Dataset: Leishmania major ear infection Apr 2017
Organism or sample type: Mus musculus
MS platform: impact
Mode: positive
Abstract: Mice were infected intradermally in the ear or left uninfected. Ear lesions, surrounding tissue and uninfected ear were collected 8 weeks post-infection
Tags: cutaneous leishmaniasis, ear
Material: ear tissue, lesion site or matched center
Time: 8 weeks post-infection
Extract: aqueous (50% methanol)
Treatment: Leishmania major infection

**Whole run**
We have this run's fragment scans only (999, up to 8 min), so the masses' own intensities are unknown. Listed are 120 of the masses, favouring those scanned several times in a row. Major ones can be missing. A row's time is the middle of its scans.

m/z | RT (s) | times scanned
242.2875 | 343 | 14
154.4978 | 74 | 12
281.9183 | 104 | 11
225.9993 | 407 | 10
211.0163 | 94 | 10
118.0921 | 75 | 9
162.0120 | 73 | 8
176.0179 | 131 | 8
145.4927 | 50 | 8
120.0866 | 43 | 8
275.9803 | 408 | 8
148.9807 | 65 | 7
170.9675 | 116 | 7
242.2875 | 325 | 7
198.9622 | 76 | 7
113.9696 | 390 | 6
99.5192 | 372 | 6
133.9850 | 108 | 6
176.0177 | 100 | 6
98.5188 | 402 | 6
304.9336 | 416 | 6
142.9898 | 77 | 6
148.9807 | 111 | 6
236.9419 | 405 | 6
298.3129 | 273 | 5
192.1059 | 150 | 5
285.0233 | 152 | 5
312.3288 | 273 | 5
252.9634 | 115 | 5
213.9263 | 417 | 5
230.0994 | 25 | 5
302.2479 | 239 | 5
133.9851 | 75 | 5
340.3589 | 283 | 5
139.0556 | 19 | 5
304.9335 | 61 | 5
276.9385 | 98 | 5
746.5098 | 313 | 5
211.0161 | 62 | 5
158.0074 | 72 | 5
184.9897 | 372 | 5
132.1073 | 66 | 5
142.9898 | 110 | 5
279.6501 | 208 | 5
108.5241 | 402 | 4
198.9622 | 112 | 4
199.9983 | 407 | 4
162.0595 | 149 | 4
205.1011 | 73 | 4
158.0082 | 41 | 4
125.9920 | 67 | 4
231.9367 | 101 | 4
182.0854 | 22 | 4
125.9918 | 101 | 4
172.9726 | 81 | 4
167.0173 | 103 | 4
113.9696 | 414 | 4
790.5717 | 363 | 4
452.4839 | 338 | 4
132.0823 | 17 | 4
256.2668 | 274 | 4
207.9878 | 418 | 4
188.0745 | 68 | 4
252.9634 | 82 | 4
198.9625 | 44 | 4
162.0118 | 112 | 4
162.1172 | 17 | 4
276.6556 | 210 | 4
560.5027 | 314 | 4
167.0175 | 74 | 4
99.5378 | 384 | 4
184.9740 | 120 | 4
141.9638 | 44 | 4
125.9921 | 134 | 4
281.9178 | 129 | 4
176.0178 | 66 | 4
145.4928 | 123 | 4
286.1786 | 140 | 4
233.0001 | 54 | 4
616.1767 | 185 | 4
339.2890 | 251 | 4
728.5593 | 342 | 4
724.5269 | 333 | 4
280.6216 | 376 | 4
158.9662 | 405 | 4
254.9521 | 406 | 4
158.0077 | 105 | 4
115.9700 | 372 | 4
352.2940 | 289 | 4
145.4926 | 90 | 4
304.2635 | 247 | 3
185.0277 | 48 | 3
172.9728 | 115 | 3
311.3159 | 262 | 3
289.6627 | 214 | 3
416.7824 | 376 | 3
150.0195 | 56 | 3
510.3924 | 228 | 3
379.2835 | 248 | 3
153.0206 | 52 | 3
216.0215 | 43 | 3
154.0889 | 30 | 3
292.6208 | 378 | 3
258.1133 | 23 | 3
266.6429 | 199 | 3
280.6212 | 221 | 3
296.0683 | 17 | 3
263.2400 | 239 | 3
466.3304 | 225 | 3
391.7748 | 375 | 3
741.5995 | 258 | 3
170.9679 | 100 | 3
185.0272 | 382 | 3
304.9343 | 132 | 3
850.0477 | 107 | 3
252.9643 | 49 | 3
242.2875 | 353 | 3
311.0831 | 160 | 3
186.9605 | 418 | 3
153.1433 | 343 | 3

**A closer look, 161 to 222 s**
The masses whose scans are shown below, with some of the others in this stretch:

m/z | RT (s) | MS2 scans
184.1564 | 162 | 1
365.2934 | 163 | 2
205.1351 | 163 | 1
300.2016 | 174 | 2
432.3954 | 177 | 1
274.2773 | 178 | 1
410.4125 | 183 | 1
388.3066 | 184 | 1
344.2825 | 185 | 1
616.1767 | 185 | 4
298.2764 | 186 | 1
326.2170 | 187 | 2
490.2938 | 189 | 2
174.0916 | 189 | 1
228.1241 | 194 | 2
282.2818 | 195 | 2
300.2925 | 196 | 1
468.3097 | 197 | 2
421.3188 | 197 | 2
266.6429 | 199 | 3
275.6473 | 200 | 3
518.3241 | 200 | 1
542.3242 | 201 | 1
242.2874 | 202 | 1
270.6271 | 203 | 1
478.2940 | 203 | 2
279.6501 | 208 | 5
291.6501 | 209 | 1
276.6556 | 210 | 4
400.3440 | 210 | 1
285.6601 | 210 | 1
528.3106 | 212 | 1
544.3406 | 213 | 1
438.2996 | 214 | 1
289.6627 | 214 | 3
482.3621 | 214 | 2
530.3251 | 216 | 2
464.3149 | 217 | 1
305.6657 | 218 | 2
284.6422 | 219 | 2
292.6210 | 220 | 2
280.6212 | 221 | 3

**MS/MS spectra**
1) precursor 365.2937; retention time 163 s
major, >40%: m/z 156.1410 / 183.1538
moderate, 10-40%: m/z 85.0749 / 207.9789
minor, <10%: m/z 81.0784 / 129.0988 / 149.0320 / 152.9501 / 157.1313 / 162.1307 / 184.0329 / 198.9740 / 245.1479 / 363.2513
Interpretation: Best ion formula, uncertain: C20H37N4O2+. Another ion of the same compound would help confirm this. Some main peaks are unassigned, so the spectrum may be mixed.

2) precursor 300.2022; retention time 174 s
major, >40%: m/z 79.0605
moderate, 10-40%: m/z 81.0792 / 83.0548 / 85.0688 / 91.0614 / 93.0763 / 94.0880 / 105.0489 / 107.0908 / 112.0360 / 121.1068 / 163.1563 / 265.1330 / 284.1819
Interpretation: Low-mass fragments fit 163.1563 C6H19N4O+.

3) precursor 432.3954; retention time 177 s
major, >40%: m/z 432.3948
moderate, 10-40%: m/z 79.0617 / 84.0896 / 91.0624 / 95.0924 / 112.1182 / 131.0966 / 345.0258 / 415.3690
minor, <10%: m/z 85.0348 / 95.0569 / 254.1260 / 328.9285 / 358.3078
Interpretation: Losses from the precursor: NH3 to 415.3690.

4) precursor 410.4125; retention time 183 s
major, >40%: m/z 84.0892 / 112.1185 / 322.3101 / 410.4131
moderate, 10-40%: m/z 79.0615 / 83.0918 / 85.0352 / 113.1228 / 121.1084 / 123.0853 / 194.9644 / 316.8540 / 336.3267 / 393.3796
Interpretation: Ion formula C25H52N3O+; adduct and structure open. This scan alone may not settle the call. Some main peaks are unassigned, so the spectrum may be mixed.

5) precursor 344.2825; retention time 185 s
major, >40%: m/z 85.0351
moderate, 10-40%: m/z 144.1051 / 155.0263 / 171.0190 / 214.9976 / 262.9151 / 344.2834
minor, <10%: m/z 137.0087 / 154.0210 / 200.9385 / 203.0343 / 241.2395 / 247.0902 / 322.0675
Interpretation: Best ion formula, uncertain: C19H38NO4+. This scan alone may not settle the call. Some main peaks are unassigned, so the spectrum may be mixed.

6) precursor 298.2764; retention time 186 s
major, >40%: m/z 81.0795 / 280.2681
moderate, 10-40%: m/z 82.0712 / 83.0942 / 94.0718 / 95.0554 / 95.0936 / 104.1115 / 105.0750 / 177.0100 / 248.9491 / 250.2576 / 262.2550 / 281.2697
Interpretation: Losses from the precursor: H2O to 280.2681, 2 H2O to 262.2550.

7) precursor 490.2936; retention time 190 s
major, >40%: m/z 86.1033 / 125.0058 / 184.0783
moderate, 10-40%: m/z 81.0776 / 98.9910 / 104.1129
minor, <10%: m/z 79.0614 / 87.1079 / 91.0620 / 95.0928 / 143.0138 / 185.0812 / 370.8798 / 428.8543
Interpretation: Best ion formula, uncertain: C24H45NO7P+. Some main peaks are unassigned, so the spectrum may be mixed.

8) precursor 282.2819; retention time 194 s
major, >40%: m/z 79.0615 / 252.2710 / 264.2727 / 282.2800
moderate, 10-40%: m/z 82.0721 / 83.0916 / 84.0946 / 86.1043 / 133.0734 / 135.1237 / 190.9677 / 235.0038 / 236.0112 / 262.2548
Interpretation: Losses from the precursor: H2O to 264.2727, CH2O to 252.2710.

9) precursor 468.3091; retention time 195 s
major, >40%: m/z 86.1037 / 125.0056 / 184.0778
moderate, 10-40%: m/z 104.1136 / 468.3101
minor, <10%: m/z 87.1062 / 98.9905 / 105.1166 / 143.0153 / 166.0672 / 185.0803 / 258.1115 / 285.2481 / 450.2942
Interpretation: Ion formula C22H47NO7P+; adduct and structure open. Some main peaks are unassigned, so the spectrum may be mixed.

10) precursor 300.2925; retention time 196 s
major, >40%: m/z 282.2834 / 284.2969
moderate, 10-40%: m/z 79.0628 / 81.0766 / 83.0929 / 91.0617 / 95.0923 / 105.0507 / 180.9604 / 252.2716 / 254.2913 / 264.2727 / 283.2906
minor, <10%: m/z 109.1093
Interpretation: Ion formula C18H38NO2+; adduct and structure open. This scan alone may not settle the call.

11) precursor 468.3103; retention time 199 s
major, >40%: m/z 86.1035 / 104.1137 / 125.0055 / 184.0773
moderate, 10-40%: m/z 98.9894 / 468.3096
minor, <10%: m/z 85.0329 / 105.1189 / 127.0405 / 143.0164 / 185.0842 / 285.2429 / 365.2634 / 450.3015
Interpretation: Best ion formula, uncertain: C22H47NO7P+. Some main peaks are unassigned, so the spectrum may be mixed.

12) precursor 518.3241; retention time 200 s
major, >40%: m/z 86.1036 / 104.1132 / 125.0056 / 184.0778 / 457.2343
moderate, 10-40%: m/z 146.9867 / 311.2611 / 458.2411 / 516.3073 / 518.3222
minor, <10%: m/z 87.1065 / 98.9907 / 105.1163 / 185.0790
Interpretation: Ion formula C26H49NO7P+; adduct and structure open. Some main peaks are unassigned, so the spectrum may be mixed.

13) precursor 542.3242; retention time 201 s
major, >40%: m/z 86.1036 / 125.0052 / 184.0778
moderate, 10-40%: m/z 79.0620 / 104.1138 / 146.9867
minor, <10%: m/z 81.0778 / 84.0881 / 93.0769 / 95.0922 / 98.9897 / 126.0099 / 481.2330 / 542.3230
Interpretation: A weak lead: LPC 20:5, C28H48NO7P, [M+H]+. Some main peaks are unassigned, so the spectrum may be mixed.

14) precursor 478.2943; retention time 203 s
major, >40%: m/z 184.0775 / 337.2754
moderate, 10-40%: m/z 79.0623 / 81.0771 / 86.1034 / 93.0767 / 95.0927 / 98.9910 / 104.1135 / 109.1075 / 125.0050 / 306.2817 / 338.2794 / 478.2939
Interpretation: Best ion formula, uncertain: C23H45NO7P+.

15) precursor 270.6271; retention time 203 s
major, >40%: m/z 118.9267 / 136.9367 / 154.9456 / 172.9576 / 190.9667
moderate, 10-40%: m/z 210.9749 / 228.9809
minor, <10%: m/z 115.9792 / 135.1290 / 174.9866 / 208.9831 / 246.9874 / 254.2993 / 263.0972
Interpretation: Likely inorganic or metal-containing ion. (p = 0.80)

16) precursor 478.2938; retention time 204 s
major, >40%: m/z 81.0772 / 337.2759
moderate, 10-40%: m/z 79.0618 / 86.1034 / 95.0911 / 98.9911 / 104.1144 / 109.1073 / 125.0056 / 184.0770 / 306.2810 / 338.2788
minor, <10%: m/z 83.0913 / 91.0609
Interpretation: Ion formula C23H45NO7P+; adduct and structure open.

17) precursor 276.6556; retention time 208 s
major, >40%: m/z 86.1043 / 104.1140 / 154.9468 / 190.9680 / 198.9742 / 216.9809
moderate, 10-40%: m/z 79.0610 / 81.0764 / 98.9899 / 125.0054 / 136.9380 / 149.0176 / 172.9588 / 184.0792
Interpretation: Likely inorganic or metal-containing ion. This scan alone may not settle the call. (p = 0.78)

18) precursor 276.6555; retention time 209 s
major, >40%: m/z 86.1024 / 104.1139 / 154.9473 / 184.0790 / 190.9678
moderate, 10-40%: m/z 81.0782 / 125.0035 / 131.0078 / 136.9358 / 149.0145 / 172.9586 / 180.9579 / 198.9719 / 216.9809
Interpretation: Likely inorganic or metal-containing ion. This scan alone may not settle the call. (p = 0.78)

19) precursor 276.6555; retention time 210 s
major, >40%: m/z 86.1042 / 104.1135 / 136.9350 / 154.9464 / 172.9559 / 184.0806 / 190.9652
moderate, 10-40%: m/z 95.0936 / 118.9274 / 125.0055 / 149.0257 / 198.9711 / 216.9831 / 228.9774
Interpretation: Likely inorganic or metal-containing ion. This scan alone may not settle the call. (p = 0.78)

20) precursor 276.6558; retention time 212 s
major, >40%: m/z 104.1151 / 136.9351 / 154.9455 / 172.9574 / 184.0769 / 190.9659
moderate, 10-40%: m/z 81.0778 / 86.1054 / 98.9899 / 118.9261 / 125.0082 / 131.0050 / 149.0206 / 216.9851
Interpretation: Likely inorganic or metal-containing ion. (p = 0.80)

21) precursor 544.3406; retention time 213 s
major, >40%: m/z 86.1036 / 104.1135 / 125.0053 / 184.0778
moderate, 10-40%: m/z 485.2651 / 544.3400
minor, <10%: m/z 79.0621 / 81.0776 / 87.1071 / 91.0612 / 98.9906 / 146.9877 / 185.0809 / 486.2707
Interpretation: A weak lead: LPC 20:4, C28H50NO7P, [M+H]+. Some main peaks are unassigned, so the spectrum may be mixed.

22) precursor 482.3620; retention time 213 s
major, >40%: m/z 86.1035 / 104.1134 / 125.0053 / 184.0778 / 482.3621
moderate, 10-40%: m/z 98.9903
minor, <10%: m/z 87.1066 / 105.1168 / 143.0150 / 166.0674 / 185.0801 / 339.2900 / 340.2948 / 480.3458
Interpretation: Ion formula C24H53NO6P+; adduct and structure open. Some main peaks are unassigned, so the spectrum may be mixed.

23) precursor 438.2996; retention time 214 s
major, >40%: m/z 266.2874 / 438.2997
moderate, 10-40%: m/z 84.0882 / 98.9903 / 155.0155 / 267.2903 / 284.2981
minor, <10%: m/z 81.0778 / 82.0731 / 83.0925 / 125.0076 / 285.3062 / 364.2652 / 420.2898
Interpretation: A weak lead: LPE O-16:1, C21H44NO6P, [M+H]+. This scan alone may not settle the call. (p = 0.54)

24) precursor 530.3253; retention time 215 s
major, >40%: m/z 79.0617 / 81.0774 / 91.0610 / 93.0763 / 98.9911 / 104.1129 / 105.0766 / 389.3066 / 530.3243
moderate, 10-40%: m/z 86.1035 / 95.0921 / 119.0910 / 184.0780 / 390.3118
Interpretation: Ion formula C27H49NO7P+; adduct and structure open. This scan alone may not settle the call.

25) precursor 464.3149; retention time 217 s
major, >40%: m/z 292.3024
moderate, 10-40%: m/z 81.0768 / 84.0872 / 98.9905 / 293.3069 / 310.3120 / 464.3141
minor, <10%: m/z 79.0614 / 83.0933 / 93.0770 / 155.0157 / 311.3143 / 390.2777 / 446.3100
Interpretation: Likely the lipid LPE O-18:2 (C23H46NO6P, [M+H]+). (p = 0.80)

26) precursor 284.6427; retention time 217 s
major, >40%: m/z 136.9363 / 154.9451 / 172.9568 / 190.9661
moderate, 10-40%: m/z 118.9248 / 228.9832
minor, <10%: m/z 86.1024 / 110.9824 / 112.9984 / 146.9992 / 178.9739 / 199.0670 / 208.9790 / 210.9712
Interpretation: Likely inorganic or metal-containing ion. (p = 0.80)

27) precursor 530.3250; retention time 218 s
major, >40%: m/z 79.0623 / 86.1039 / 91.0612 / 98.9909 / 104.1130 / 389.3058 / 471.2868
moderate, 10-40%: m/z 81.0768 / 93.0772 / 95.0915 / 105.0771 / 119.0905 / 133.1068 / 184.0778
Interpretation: Ion formula C27H49NO7P+; adduct and structure open. This scan alone may not settle the call.

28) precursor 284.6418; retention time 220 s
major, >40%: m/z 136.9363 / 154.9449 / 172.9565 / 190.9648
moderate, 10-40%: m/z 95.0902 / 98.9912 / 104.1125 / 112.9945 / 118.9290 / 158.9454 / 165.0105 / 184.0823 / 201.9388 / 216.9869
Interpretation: Likely inorganic or metal-containing ion. This scan alone may not settle the call. (p = 0.78)

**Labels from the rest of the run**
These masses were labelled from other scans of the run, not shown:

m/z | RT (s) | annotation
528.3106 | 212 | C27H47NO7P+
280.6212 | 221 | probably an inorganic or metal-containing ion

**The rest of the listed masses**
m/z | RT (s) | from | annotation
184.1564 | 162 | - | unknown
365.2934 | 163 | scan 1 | tentatively C20H37N4O2+ (the spectrum may be mixed)
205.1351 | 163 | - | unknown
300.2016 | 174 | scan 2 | unknown
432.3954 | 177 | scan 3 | unknown
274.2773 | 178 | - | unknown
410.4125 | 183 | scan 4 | probably C25H52N3O+ (the spectrum may be mixed)
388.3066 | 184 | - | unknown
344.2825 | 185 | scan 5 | tentatively C19H38NO4+ (the spectrum may be mixed)
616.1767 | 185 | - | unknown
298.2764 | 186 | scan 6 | unknown
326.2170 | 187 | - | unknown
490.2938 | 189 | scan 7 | tentatively C24H45NO7P+ (the spectrum may be mixed)
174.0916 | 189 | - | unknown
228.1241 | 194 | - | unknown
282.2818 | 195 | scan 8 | unknown
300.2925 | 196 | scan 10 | probably C18H38NO2+
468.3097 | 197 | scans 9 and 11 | probably C22H47NO7P+ (the spectrum may be mixed)
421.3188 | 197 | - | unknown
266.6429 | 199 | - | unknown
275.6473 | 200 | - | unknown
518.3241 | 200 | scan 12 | probably C26H49NO7P+ (the spectrum may be mixed)
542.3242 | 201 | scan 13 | tentatively LPC 20:5, C28H48NO7P [M+H]+ (the spectrum may be mixed)
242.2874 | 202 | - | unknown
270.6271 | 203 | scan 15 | probably an inorganic or metal-containing ion
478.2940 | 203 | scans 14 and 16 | tentatively C23H45NO7P+
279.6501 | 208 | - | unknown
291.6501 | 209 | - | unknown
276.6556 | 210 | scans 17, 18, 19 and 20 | probably an inorganic or metal-containing ion
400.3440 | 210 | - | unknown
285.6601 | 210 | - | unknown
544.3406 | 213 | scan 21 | tentatively LPC 20:4, C28H50NO7P [M+H]+ (the spectrum may be mixed)
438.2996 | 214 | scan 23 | tentatively LPE O-16:1, C21H44NO6P [M+H]+
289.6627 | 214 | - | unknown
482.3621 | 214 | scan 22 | probably C24H53NO6P+ (the spectrum may be mixed)
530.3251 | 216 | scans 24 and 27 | probably C27H49NO7P+
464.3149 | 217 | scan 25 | likely LPE O-18:2, C23H46NO6P [M+H]+
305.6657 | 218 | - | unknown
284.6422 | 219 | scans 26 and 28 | probably an inorganic or metal-containing ion
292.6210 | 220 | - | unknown